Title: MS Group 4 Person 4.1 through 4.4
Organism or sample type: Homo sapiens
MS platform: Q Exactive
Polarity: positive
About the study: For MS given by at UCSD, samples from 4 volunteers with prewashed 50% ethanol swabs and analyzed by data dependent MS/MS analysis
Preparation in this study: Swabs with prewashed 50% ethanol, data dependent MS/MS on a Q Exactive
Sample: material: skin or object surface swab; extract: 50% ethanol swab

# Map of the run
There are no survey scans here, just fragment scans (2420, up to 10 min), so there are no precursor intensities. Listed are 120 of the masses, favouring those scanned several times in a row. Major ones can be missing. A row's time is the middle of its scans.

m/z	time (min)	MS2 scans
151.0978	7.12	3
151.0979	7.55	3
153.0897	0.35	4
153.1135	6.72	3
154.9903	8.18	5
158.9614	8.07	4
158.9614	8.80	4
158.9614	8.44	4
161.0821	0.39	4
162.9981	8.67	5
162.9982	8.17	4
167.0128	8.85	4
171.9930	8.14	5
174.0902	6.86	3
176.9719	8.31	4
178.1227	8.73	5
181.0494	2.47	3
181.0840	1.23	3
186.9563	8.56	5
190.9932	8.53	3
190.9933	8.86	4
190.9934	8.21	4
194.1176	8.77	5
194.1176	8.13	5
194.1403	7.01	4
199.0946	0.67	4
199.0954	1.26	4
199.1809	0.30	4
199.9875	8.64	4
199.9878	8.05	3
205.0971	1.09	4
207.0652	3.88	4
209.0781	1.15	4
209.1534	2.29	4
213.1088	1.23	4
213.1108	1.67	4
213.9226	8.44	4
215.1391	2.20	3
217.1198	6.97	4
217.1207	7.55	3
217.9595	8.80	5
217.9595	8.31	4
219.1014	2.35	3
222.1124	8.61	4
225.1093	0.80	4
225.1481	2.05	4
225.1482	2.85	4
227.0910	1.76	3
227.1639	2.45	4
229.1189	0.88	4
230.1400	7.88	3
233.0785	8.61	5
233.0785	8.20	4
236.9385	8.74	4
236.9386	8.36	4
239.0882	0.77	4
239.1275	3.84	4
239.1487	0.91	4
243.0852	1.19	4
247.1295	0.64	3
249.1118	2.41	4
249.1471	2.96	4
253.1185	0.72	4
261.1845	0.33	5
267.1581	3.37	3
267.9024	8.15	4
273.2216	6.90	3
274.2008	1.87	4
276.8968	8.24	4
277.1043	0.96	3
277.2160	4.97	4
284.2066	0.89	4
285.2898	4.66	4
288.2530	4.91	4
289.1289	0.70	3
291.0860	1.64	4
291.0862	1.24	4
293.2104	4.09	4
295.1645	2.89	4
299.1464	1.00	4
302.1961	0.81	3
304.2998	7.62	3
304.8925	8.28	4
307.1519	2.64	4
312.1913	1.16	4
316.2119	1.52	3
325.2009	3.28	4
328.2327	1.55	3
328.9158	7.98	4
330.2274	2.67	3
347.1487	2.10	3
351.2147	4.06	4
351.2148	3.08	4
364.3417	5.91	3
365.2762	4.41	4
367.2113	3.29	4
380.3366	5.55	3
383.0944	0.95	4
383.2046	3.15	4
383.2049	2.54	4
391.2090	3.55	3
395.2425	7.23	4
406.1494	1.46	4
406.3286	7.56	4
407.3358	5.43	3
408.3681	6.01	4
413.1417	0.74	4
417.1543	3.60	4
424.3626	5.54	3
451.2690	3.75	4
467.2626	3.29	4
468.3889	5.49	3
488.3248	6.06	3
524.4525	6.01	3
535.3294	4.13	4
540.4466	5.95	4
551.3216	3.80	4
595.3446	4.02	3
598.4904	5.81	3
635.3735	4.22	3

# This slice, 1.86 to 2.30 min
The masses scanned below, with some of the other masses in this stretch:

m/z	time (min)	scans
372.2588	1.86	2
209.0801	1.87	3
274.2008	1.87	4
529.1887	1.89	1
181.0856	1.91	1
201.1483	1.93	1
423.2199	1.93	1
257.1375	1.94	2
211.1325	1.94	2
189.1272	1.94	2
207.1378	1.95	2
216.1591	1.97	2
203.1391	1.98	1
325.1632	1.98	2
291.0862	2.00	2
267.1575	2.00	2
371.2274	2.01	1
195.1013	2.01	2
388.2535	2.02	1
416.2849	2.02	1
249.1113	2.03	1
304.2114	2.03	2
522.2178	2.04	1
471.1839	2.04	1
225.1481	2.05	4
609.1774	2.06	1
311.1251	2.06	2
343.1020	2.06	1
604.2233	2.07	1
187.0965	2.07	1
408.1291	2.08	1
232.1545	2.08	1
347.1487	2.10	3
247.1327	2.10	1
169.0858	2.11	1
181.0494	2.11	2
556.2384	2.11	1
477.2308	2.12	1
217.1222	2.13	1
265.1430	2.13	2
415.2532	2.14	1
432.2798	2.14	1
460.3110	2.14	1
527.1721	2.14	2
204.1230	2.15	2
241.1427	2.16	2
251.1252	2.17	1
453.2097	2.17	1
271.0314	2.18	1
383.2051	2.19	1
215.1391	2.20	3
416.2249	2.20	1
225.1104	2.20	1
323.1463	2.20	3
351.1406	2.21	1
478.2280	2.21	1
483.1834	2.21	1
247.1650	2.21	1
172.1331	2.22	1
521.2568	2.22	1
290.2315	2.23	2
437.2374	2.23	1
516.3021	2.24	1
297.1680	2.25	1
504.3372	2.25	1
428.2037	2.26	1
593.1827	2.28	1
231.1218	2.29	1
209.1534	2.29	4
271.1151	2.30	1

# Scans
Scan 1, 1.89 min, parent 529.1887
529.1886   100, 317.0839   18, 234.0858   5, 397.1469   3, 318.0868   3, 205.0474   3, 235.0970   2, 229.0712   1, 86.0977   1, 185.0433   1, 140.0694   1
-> Ion C22H34NaO13+, likely [M+Na]+ of C22H34O13; structure open. Confidence 0.95.

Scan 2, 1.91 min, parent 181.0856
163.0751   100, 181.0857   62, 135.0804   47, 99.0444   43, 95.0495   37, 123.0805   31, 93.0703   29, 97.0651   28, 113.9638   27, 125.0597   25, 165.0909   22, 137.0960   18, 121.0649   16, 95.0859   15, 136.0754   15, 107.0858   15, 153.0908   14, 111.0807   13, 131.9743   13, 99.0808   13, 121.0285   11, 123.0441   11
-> Ion formula C10H13O3+; adduct and structure open. Confidence 0.99.

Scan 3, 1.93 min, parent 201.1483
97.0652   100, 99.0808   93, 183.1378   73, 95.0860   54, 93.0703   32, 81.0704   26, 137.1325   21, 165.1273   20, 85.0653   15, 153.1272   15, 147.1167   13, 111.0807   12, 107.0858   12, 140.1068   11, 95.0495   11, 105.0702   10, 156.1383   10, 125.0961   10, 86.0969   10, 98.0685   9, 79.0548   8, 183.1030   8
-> Ion C11H21O3+, likely [M+H]+ of C11H20O3; structure open. Confidence 0.99.

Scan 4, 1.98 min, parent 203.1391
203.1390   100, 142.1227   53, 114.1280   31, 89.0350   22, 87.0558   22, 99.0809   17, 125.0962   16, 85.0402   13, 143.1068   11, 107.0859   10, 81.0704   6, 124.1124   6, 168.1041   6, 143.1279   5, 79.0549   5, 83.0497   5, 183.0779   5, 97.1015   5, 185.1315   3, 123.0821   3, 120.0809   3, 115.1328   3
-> Ion formula C9H19N2O3+; adduct and structure open. Confidence 0.99.

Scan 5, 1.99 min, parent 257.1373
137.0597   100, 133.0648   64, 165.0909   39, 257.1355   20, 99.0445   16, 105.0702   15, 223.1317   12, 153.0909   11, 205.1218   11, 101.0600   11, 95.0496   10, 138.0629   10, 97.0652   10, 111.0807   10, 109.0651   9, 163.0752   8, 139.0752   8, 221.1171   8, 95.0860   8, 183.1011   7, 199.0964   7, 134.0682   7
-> Ion C13H21O5+, likely [M+H]+ of C13H20O5; structure open. Confidence 0.99.
Chance of each structure for C13H20O5 [M+H]+: 2-[4-(3-Hydroxypropyl)-2-methoxyphenoxy]-1,3-propanediol, COc1cc(CCCO)ccc1OC(CO)CO: 0.18 | other: 0.82

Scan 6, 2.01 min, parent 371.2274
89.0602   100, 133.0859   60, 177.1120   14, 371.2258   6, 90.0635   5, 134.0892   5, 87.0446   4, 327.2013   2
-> Ion formula C16H35O9+; adduct and structure open. Confidence 0.99. Class: Organooxygen compounds.

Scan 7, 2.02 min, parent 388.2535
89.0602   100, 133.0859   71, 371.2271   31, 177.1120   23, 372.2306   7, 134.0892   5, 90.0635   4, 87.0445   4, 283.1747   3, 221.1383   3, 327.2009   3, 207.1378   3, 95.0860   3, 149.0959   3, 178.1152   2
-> Likely Octaethylene glycol, OCCOCCOCCOCCOCCOCCOCCOCCO (C16H34O9, [M+NH4]+). Confidence 0.90. Class: Organooxygen compounds.
Chance of each structure for C16H34O9 [M+NH4]+: Octaethylene glycol, OCCOCCOCCOCCOCCOCCOCCOCCO: 0.90 | other: 0.10

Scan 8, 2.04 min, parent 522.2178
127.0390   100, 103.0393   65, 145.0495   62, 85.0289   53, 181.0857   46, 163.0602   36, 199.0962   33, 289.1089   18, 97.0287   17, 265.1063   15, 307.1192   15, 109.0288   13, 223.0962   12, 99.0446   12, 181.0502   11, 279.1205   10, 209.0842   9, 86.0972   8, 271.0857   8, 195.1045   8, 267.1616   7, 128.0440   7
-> Ion C22H36NO13+, likely [M+NH4]+ of C22H32O13; structure open. Confidence 0.99.

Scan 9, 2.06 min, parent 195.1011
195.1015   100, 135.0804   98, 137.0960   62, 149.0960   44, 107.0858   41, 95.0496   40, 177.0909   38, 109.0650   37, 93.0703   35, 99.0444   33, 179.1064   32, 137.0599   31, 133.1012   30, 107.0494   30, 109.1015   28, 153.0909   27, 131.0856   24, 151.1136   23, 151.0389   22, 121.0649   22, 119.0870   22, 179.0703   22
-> Ion formula C11H15O3+; adduct and structure open. Confidence 1.00.

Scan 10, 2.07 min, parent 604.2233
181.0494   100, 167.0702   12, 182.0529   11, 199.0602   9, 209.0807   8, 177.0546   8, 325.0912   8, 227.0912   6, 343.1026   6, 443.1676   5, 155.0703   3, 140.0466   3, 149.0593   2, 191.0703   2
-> Ion C26H38NO15+, likely [M+NH4]+ of C26H34O15; structure open. Confidence 1.00. Class: Tannins.
Chance of each structure for C26H34O15 [M+NH4]+: COc1cc(C(=O)OCC2OC(OC(CO)C(O)c3cc(OC)c(O)c(OC)c3)C(O)C(O)C2O)cc(OC)c1O: 0.45 | COc1cc(C(=O)OCC2OC(Oc3c(OC)cc(C(O)C(O)CO)cc3OC)C(O)C(O)C2O)cc(OC)c1O (in silico): 0.10 | other: 0.45

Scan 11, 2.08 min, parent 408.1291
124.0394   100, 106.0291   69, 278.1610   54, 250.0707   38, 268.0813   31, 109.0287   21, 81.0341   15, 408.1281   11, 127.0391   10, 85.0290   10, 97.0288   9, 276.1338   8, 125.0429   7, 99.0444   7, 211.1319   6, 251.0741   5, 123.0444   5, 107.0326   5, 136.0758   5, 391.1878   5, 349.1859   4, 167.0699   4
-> Ion C19H22NO9+, likely [M+H]+ of C19H21NO9; structure open. Confidence 0.96.
Chance of each structure for C19H21NO9 [M+H]+: COc1cc(O)ccc1OC1OC(COC(=O)c2cccnc2)C(O)C(O)C1O (in silico): 0.07 | COc1cc(OC2OC(COC(=O)c3cccnc3)C(O)C(O)C2O)ccc1O (in silico): 0.03 | other: 0.90

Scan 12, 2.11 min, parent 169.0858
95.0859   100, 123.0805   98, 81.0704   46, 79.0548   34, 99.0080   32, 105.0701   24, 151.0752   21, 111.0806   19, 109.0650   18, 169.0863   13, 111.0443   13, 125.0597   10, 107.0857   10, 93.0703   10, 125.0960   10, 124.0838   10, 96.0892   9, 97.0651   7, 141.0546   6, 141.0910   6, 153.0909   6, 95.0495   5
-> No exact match. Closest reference: Terrein, CCCC1CC(=O)C(=O)C1=O ([M+H]+ 155.0703), shifted by +14.0157 (+CH2). (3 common, 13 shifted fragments) So [M+H]+ of C9H12O3. The formula is firmer than the structure.

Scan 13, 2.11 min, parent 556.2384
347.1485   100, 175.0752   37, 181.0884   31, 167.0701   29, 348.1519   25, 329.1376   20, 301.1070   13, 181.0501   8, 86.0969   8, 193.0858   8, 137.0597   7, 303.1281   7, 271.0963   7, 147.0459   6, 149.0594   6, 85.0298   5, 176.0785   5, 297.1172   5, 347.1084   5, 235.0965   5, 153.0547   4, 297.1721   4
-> Ion formula C26H38NO12+; adduct and structure open. Confidence 1.00.

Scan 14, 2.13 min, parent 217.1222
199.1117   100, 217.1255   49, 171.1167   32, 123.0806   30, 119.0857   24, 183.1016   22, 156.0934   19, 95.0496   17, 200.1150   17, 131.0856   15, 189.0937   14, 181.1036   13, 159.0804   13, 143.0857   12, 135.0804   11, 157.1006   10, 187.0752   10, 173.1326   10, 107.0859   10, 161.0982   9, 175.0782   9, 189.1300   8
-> Ion formula C14H17O2+; adduct and structure open. Confidence 0.99.

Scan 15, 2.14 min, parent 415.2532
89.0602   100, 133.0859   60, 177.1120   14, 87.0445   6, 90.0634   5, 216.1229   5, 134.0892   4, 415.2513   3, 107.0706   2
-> Formula C18H38O10, ion [M+H]+. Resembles Nonaethylene glycol (OCCOCCOCCOCCOCCOCCOCCOCCOCCO) but not peak for peak; possibly an isomer.

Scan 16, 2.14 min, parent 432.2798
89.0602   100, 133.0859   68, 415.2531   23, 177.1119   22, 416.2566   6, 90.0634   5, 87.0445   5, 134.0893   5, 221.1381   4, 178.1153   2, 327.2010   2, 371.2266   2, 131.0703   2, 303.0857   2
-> Appears at about the same time as scan 15, and the two masses fit one molecule, C18H38O10, as [M+H]+ there and [M+NH4]+ here. Likely Nonaethylene glycol, OCCOCCOCCOCCOCCOCCOCCOCCOCCO (C18H38O10, [M+NH4]+). Confidence 0.88. Class: Organooxygen compounds.
Chance of each structure for C18H38O10 [M+NH4]+: Nonaethylene glycol, OCCOCCOCCOCCOCCOCCOCCOCCOCCO: 0.88 | other: 0.12

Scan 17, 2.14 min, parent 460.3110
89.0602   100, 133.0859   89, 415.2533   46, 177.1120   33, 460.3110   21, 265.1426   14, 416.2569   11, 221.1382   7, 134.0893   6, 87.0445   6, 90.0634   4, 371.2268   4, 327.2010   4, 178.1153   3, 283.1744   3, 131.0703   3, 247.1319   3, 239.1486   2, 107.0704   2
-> Tentatively PEG-10EO, CCOCCOCCOCCOCCOCCOCCOCCOCCOCCO (C20H42O10, [M+NH4]+). Confidence 0.55.
Chance of each structure for C20H42O10 [M+NH4]+: PEG-10EO, CCOCCOCCOCCOCCOCCOCCOCCOCCOCCO: 0.55 | other: 0.45

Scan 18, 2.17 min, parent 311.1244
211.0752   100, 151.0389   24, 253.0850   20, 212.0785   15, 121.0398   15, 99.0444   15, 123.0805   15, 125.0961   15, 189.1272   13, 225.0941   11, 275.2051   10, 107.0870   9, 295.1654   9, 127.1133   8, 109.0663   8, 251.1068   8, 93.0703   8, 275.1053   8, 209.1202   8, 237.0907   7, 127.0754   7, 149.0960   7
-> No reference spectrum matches. No confident formula. Small ions: 127.0754 C7H11O2+, 125.0961 C8H13O+, 123.0805 C8H11O+, 99.0444 C5H7O2+, 93.0703 C7H9+.

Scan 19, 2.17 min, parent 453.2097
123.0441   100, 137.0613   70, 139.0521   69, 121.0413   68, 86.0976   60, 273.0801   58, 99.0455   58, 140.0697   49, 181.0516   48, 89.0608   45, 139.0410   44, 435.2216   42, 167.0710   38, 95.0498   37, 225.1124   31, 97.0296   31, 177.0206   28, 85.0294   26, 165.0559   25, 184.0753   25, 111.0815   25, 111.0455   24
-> Appears at about the same time as scan 16, and the two masses fit one molecule, C18H38O10, as [M+NH4]+ there and [M+K]+ here. Without that clue: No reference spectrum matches. No confident formula. Small ions: 123.0441 C7H7O2+, 95.0498 C6H7O+.

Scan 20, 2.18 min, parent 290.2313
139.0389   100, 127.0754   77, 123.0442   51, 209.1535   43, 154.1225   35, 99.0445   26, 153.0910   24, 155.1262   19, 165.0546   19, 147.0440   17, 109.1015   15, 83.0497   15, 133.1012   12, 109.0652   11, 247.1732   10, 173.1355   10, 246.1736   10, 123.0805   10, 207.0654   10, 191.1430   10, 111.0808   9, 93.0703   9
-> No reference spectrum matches. No confident formula. Small ions: 83.0497 C5H7O+.

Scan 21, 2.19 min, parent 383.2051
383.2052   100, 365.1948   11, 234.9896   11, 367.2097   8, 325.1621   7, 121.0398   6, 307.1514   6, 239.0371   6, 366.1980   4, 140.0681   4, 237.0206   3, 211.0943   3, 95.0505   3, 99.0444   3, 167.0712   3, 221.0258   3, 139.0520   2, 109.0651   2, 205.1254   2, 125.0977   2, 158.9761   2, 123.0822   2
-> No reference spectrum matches. No confident formula. Mass differences fit H2O to 365.1948. Small ions: 109.0651 C7H9O+, 99.0444 C5H7O2+.

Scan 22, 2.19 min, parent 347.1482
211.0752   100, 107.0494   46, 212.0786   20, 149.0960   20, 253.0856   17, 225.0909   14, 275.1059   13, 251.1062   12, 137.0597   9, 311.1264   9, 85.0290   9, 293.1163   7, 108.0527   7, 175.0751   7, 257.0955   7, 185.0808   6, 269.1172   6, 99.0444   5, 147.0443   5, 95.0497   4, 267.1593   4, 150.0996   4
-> [M+H]+ of C19H22O6; a weak lead is Oc1ccc2cc1-c1cc(ccc1O)CC(O)C(O)CC(O)C(O)C2 or something close to it. Confidence 0.51.
Chance of each structure for C19H22O6 [M+H]+: Oc1ccc2cc1-c1cc(ccc1O)CC(O)C(O)CC(O)C(O)C2: 0.35 | Oc1ccc2cc1-c1cc(ccc1O)CC(O)C(O)C(O)CC(O)C2: 0.10 | other: 0.55

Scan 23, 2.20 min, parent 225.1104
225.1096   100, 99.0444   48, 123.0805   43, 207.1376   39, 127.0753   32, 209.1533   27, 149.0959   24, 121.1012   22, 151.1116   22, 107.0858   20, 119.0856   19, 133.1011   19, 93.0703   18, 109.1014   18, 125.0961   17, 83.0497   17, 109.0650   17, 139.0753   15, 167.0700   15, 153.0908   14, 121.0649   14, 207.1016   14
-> Tentative composition C10H18NaO4+. The call may need more than this one scan. Confidence 0.59.

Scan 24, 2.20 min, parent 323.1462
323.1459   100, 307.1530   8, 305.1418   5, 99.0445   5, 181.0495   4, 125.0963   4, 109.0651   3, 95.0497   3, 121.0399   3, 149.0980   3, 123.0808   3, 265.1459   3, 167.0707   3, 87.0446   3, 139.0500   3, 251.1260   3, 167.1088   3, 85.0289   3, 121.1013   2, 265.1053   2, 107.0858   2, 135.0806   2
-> Tentative composition C15H24NaO6+. The call may need more than this one scan. Confidence 0.65.

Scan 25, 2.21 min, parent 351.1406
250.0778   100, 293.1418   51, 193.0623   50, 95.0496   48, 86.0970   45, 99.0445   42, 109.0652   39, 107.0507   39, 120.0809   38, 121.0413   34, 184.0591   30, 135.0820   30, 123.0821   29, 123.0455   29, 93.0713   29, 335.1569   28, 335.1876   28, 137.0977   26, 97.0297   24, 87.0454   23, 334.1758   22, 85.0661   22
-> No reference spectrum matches. No confident formula. Small ions: 120.0809 C8H10N+, 109.0652 C7H9O+, 99.0445 C5H7O2+, 95.0496 C6H7O+, 86.0970 C5H12N+. Possible markers: 120.0809 (phenylalanine immonium), 86.0970 (leucine or isoleucine immonium).

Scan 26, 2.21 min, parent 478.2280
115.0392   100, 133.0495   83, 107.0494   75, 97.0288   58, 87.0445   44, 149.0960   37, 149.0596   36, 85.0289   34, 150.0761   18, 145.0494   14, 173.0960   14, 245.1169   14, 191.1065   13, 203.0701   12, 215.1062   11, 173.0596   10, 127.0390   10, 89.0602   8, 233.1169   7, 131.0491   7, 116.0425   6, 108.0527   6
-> [M+NH4]+ of C21H32O11; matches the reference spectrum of CC(CCc1ccc(O)cc1)OC1OC(COC2OCC(O)(CO)C2O)C(O)C(O)C1O. A positional isomer or stereoisomer could give the same spectrum.

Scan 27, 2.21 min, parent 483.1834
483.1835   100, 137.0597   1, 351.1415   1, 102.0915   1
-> Elutes with scan 26, and the two masses fit one molecule, C21H32O11, as [M+NH4]+ there and [M+Na]+ here. That would make the ion C21H32NaO11+.

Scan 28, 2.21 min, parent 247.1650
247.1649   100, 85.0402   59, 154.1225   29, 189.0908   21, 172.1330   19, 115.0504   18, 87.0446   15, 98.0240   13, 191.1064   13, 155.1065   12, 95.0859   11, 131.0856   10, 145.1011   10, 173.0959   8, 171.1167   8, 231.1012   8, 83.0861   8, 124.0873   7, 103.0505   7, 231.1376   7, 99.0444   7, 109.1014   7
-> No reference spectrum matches. No confident formula. Mass differences fit C2H5NO2 to 172.1330. Small ions: 172.1330 C9H18NO2+, 154.1225 C9H16NO+, 115.0504 C4H7N2O2+, 87.0446 C4H7O2+, 85.0402 C3H5N2O+.

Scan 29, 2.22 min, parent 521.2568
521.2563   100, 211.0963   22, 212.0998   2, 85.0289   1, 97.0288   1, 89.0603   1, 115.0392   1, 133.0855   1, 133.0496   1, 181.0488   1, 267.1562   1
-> Ion C22H42NaO12+, likely [M+Na]+ of C22H42O12; structure open. Another ion of the same compound would help confirm this. Confidence 0.74.

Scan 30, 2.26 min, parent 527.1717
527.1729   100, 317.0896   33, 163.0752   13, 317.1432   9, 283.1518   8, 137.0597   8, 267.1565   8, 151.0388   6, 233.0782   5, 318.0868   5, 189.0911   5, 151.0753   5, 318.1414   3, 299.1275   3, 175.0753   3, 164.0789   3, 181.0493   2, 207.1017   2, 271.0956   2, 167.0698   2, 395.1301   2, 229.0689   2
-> Ion C22H32NaO13+, likely [M+Na]+ of C22H32O13; structure open. Confidence 0.96.
Chance of each structure for C22H32O13 [M+Na]+: COc1cc(C=CCO)cc(OC)c1OC1OC(COC2OCC(O)(CO)C2O)C(O)C(O)C1O: 0.17 | other: 0.83

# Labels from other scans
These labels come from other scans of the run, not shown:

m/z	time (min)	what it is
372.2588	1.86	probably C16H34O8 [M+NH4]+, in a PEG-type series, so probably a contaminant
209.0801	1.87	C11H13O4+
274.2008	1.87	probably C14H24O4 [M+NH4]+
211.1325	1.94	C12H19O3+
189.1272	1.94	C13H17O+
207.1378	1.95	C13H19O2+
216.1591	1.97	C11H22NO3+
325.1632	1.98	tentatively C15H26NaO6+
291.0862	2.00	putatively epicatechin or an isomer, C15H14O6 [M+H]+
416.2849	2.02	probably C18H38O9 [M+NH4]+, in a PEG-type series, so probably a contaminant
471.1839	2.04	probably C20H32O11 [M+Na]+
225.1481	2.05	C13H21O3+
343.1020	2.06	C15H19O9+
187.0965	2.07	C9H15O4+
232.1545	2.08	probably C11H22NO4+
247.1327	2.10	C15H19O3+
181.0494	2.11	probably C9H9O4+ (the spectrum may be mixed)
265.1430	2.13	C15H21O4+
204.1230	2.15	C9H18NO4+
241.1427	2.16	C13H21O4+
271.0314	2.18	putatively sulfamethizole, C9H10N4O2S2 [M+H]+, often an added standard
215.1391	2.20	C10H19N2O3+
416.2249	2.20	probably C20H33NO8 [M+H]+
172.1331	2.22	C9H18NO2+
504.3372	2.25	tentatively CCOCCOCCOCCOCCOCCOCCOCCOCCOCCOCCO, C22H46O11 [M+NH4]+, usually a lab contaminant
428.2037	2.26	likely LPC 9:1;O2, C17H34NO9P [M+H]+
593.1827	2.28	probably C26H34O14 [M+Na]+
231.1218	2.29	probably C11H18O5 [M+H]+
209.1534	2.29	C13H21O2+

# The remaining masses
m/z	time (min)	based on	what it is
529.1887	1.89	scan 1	probably C22H34O13 [M+Na]+
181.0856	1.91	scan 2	C10H13O3+
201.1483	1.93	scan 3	probably C11H20O3 [M+H]+
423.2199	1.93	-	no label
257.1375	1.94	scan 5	probably C13H20O5 [M+H]+
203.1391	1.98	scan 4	C9H19N2O3+
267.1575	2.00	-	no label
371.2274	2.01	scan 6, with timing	probably [M+H]+ of the molecule that gives 388.2535 (likely Octaethylene glycol), usually a lab contaminant
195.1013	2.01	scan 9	C11H15O3+
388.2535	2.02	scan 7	likely Octaethylene glycol, C16H34O9 [M+NH4]+, usually a lab contaminant
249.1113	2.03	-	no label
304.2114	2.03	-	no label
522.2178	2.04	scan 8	probably C22H32O13 [M+NH4]+
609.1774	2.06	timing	probably [M+Na]+ of the molecule that gives 604.2233 (C26H34O15)
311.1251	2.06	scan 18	no label
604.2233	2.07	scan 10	probably C26H34O15 [M+NH4]+
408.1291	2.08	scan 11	probably C19H21NO9 [M+H]+
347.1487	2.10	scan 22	tentatively Oc1ccc2cc1-c1cc(ccc1O)CC(O)C(O)CC(O)C(O)C2 or an isomer, C19H22O6 [M+H]+
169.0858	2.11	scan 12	probably C9H12O3 [M+H]+
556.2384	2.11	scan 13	C26H38NO12+
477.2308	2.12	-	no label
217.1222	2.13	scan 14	C14H17O2+
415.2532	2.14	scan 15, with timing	probably [M+H]+ of the molecule that gives 432.2798 (likely Nonaethylene glycol), usually a lab contaminant
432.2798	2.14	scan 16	likely Nonaethylene glycol, C18H38O10 [M+NH4]+, usually a lab contaminant
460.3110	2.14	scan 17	tentatively PEG-10EO, C20H42O10 [M+NH4]+, usually a lab contaminant
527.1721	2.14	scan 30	probably C22H32O13 [M+Na]+
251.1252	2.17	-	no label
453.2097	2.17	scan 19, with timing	probably [M+K]+ of the molecule that gives 432.2798 (likely Nonaethylene glycol), usually a lab contaminant
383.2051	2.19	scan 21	no label
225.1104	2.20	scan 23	tentatively C10H18NaO4+
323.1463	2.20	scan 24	tentatively C15H24NaO6+
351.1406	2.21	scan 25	no label
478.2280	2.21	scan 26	putatively CC(CCc1ccc(O)cc1)OC1OC(COC2OCC(O)(CO)C2O)C(O)C(O)C1O or an isomer, C21H32O11 [M+NH4]+
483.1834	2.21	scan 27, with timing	probably [M+Na]+ of the molecule that gives 478.2280 (C21H32O11)
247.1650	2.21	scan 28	no label
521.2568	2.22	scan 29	probably C22H42O12 [M+Na]+
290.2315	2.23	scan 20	no label
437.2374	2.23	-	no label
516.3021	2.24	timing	probably [M+NH4]+ of the molecule that gives 521.2568 (C22H42O12)
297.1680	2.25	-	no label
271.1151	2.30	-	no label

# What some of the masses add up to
- At 2.02 min, 2 masses probably come from one molecule, likely Octaethylene glycol (C16H34O9), usually a lab contaminant: 388.2535 [M+NH4]+ and 371.2274 [M+H]+.
- At 2.07 min, 2 masses probably come from one molecule, C26H34O15: 604.2233 [M+NH4]+ and 609.1774 [M+Na]+.
- At 2.14 min, 3 masses probably come from one molecule, likely Nonaethylene glycol (C18H38O10), usually a lab contaminant: 432.2798 [M+NH4]+, 415.2532 [M+H]+ and 453.2097 [M+K]+.
- At 2.21 min, 2 masses probably come from one molecule, putatively CC(CCc1ccc(O)cc1)OC1OC(COC2OCC(O)(CO)C2O)C(O)C(O)C1O or an isomer (C21H32O11): 478.2280 [M+NH4]+ and 483.1834 [M+Na]+.
- At 2.22 min, 2 masses probably come from one molecule, C22H42O12: 521.2568 [M+Na]+ and 516.3021 [M+NH4]+.